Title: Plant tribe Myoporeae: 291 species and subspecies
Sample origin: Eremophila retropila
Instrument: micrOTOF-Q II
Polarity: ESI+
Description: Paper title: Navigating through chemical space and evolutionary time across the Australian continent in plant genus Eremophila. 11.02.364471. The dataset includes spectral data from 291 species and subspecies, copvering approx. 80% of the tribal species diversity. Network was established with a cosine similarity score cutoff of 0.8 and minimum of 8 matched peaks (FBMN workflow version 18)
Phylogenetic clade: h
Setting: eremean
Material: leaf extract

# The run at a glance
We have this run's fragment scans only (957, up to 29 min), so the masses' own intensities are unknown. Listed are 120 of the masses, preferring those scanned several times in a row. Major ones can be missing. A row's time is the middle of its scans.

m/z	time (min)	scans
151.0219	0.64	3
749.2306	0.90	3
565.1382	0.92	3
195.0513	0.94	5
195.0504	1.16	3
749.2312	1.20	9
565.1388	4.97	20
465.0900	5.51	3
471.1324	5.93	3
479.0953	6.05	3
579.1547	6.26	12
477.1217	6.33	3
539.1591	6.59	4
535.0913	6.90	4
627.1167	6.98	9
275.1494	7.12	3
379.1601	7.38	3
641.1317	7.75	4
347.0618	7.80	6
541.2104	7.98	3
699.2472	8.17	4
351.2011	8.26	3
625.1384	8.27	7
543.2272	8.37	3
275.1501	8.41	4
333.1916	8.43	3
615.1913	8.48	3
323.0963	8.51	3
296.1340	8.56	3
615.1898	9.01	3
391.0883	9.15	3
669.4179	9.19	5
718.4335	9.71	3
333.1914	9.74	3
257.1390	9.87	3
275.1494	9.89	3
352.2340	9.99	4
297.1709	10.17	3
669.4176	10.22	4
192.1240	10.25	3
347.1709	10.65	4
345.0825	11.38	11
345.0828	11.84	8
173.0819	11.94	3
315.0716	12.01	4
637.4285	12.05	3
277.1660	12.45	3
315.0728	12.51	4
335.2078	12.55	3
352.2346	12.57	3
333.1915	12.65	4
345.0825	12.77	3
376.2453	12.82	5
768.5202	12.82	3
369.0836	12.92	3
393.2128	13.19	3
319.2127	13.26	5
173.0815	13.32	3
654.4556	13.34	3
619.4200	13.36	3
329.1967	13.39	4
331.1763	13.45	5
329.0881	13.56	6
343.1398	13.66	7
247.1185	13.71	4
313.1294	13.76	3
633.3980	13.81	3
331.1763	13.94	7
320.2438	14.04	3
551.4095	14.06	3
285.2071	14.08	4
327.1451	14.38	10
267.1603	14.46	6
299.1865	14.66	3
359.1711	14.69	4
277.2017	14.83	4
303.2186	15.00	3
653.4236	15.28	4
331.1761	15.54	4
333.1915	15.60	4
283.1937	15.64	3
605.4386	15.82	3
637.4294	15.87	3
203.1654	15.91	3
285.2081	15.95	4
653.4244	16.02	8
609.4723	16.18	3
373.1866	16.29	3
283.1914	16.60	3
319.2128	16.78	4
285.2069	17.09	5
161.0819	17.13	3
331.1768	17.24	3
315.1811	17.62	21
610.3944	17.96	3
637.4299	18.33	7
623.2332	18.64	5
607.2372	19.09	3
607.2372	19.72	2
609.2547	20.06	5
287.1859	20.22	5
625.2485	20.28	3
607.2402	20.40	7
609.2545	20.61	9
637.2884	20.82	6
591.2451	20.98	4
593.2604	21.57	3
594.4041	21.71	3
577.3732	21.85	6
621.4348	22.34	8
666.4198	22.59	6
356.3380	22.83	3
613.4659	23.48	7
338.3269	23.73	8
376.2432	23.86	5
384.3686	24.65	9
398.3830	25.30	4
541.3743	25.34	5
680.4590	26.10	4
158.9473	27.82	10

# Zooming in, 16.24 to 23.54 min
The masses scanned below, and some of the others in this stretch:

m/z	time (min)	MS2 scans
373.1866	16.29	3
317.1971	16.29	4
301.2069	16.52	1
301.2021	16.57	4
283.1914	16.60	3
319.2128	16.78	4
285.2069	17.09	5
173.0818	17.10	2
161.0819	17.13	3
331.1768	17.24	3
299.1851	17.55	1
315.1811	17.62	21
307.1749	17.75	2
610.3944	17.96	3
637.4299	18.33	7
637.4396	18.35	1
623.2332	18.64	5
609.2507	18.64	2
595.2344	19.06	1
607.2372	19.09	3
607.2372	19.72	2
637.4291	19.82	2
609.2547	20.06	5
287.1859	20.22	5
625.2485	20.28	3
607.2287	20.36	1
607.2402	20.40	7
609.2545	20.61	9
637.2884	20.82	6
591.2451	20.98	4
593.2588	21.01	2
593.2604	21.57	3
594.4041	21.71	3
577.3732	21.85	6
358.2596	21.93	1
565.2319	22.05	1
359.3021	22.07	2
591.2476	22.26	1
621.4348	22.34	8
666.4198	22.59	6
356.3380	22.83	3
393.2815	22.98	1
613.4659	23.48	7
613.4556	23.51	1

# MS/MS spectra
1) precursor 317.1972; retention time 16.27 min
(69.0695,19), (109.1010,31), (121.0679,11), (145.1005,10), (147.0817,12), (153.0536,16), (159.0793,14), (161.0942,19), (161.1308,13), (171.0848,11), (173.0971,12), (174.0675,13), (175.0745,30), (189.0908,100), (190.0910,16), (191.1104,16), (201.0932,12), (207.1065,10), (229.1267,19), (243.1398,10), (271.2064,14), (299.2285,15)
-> Likely calcium adduct ion: CaC15H33O4+.

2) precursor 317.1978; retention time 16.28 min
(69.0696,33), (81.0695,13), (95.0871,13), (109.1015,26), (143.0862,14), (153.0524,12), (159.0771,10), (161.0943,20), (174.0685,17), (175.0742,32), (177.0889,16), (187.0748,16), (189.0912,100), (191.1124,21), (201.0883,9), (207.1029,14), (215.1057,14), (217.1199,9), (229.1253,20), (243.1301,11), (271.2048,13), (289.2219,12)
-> Likely calcium adduct ion: CaC15H33O4+.

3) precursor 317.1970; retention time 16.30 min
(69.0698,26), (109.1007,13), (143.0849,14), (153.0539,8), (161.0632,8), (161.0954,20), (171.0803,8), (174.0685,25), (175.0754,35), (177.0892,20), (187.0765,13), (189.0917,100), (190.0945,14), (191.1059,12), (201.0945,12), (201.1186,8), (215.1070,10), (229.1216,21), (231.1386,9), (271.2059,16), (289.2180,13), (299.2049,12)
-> Likely calcium adduct ion: CaC15H33O4+.

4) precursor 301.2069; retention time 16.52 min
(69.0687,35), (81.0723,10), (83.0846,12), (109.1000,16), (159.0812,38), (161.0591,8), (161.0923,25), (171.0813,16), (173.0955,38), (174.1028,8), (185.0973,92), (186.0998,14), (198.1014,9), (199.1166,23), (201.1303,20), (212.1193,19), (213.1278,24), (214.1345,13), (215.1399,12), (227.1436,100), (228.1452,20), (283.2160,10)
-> Likely calcium adduct ion: CaC18H31N+.

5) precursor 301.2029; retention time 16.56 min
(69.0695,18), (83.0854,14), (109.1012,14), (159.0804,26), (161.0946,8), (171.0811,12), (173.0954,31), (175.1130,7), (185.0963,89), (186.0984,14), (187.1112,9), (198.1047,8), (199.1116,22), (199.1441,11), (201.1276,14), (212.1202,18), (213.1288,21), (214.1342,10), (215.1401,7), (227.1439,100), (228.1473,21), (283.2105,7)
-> Likely calcium adduct ion: CaC18H31N+.

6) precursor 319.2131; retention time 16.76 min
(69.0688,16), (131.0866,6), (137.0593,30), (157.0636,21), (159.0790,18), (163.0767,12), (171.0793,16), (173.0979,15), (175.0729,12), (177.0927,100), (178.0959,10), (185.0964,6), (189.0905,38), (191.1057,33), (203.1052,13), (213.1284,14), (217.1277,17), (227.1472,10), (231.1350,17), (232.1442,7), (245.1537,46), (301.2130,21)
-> Likely calcium adduct ion: CaC13H33N3O3+.

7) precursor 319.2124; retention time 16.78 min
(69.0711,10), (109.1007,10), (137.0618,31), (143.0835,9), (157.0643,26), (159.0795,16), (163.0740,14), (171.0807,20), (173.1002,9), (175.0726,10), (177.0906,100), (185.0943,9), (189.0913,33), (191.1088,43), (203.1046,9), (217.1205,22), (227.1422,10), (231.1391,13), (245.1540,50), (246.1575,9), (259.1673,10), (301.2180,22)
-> Likely calcium adduct ion: CaC13H33N3O3+.

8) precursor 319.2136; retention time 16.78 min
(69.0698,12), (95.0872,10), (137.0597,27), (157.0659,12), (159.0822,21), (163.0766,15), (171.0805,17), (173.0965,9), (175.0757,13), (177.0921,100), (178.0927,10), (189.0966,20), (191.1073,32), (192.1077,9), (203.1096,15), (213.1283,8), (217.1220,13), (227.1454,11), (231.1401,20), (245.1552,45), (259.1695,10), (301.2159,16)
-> Tentative composition C16H31O6+. This spectrum alone may not be enough to confirm it. Some main peaks are unassigned, so the spectrum may be mixed.

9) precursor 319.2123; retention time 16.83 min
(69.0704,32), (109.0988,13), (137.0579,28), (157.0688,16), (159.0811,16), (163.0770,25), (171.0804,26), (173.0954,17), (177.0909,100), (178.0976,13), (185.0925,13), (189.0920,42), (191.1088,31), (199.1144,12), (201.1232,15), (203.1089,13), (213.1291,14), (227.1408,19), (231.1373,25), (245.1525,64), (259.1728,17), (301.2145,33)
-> Likely calcium adduct ion: CaC13H33N3O3+.

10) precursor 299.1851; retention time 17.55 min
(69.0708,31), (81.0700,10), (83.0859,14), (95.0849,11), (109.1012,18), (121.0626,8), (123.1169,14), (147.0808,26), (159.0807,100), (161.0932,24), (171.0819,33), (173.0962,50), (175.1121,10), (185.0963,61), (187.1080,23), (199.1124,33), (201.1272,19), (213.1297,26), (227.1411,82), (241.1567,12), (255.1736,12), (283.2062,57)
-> Likely calcium adduct ion: CaC13H32O3Na+.

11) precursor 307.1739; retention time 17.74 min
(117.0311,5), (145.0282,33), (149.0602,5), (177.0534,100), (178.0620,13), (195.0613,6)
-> [M+H]+ of C15H22N4O3; best candidate, uncertain: Feruloyl agmatine, COc1cc(C=CC(=O)NCCCCNC(=N)N)ccc1O. Class: Cinnamic acids and derivatives.
Peak formulas, by exact mass: 117.0311: C3H5N2O3+ | 145.0282: C9H5O2+ | 149.0602: C9H9O2+ | 177.0534: C10H9O3+ | 178.0620: C8H8N3O2+
Structure candidates for C15H22N4O3 [M+H]+, most likely first: Feruloyl agmatine, COc1cc(C=CC(=O)NCCCCNC(=N)N)ccc1O, p=50% | COc1cc(C=CC(=O)NC(N)=NCCCCN)ccc1O, p=3% | other, p=47%

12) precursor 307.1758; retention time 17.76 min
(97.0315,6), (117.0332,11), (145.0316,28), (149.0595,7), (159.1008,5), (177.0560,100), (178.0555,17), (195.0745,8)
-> [M+H]+ of C15H22N4O3, probably Feruloyl agmatine, COc1cc(C=CC(=O)NCCCCNC(=N)N)ccc1O. Class: Cinnamic acids and derivatives.
Peak formulas, by exact mass: 117.0332: C8H5O+ | 149.0595: C9H9O2+ (*C=Cc1ccc(O)c(OC)c1) | 159.1008: C8H15O3+ | 177.0560: C10H9O3+ feruloyl acylium | 195.0745: C9H11N2O3+
Structure candidates for C15H22N4O3 [M+H]+, most likely first: Feruloyl agmatine, COc1cc(C=CC(=O)NCCCCNC(=N)N)ccc1O, p=85% | other, p=15%

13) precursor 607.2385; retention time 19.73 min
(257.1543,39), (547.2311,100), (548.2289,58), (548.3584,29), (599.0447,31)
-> Tentative composition C28H40NaO13+. A better scan would help confirm this.

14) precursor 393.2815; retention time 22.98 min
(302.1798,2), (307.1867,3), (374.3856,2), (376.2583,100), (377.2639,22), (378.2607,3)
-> Tentative composition C21H37N4O3+.
Peak formulas, by exact mass: 376.2583: C21H34N3O3+
Structure candidates for C21H33N3O3 [M+NH4]+, most likely first: CC(C)(C)C(=O)Nc1cc(NC(=O)C(C)(C)C)cc(NC(=O)C(C)(C)C)c1, p=28% | other, p=72%

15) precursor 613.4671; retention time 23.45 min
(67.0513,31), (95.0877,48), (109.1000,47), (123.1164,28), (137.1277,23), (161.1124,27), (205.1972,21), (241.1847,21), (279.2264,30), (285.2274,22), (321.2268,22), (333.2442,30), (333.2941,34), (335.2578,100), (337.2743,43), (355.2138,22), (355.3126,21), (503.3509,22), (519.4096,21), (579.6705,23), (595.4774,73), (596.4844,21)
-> Tentative composition C35H65O8+. A better scan would help confirm this.

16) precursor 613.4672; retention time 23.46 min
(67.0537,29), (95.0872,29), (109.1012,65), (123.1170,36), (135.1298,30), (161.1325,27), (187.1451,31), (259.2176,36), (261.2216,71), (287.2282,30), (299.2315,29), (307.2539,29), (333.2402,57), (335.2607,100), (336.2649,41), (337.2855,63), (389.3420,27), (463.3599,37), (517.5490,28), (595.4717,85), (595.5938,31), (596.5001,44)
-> Tentative composition C35H65O8+. A better scan would help confirm this.
Peak formulas, by exact mass: 67.0537: C5H7+ | 95.0872: C7H11+ | 109.1012: C8H13+ | 123.1170: C9H15+ | 161.1325: C12H17+ | 261.2216: C18H29O+ | 333.2402: C21H33O3+ | 335.2607: C21H35O3+ | 337.2855: C25H37+ | 389.3420: C26H45O2+ | 463.3599: C25H51O7+
Structure candidates for C35H64O8 [M+H]+, most likely first: Annomuricin B, CCCCCCCCCCCCC(O)C1CCC(C(O)CCCC(O)C(O)CCCCCC(O)CC2=CC(C)OC2=O)O1, p=24% | CCCCCCCCCCCCC(O)C1CCC(C(O)CCCCC(O)CCCCCC(O)CC2=CC(C)(O)OC2=O)O1, p=4% | CCCCCCCCC(O)C(O)CCC(O)C1CCC(C(O)CCCCCCCCCCC(O)CC2=CC(C)OC2=O)O1, p=3% | other, p=69%

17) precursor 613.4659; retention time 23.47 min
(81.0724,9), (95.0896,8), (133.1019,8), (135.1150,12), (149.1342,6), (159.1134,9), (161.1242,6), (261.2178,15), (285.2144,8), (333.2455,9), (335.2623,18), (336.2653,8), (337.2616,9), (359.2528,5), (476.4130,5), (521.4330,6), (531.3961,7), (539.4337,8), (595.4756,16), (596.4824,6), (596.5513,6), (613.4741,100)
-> Tentative composition C35H65O8+. A better scan would help confirm this.

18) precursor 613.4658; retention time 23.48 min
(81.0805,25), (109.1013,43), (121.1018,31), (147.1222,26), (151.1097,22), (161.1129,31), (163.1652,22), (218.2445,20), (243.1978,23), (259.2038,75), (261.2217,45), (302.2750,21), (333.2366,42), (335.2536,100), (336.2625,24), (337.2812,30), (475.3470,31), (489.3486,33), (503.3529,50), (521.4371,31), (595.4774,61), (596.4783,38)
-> Tentative composition C35H65O8+. A better scan would help confirm this.

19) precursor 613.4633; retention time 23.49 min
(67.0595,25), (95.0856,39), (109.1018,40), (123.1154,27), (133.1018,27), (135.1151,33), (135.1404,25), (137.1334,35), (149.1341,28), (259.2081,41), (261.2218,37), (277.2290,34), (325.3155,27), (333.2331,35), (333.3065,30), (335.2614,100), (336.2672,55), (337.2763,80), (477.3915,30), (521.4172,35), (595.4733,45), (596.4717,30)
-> Tentative composition C35H65O8+. A better scan would help confirm this.
Peak formulas, by exact mass: 95.0856: C7H11+ | 109.1018: C8H13+ | 123.1154: C9H15+ | 133.1018: C10H13+ | 135.1151: C10H15+ | 137.1334: C10H17+ | 149.1341: C11H17+ | 259.2081: C18H27O+ | 261.2218: C18H29O+ | 335.2614: C21H35O3+ | 337.2763: C21H37O3+ | 477.3915: C30H53O4+ | 521.4172: C32H57O5+
Structure candidates for C35H64O8 [M+H]+, most likely first: Annomuricin B, CCCCCCCCCCCCC(O)C1CCC(C(O)CCCC(O)C(O)CCCCCC(O)CC2=CC(C)OC2=O)O1, p=24% | CCCCCCCCCCCCC(O)C1CCC(C(O)CCCCC(O)CCCCCC(O)CC2=CC(C)(O)OC2=O)O1, p=12% | CCCCCCCCC(O)C(O)CCC(O)C1CCC(C(O)CCCCCCCCCCC(O)CC2=CC(C)OC2=O)O1, p=3% | other, p=61%

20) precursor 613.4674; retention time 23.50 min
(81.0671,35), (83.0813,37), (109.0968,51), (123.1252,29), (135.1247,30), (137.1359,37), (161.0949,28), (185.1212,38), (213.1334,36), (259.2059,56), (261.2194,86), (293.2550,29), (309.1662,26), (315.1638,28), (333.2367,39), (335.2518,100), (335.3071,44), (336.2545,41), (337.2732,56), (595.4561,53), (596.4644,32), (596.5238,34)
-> Tentative composition C35H65O8+. A better scan would help confirm this.

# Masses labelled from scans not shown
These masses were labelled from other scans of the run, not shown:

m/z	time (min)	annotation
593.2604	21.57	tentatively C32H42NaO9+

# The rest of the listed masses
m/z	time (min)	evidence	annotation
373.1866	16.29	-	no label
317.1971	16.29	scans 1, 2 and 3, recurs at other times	probably a calcium adduct ion (perhaps background, or a peak's tail)
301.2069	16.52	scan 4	probably a calcium adduct ion
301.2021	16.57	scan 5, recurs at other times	probably a calcium adduct ion (perhaps background, or a peak's tail)
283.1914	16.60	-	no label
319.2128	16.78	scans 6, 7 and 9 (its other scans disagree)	probably a calcium adduct ion
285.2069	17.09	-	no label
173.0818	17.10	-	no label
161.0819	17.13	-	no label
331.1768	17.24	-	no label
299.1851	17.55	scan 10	probably a calcium adduct ion
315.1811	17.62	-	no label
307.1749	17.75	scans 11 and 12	likely Feruloyl agmatine, C15H22N4O3 [M+H]+
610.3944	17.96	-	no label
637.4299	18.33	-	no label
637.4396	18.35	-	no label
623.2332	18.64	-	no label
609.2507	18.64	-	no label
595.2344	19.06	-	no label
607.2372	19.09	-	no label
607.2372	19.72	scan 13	tentatively C28H40NaO13+
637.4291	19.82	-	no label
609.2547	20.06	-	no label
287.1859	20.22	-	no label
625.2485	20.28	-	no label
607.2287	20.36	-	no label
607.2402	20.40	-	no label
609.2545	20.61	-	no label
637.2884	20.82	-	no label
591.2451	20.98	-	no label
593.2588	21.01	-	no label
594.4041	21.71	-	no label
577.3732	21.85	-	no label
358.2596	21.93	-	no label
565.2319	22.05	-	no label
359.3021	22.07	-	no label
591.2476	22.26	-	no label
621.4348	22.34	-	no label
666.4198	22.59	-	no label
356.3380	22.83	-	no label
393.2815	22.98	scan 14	tentatively C21H37N4O3+
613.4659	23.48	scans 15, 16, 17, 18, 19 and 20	tentatively C35H65O8+
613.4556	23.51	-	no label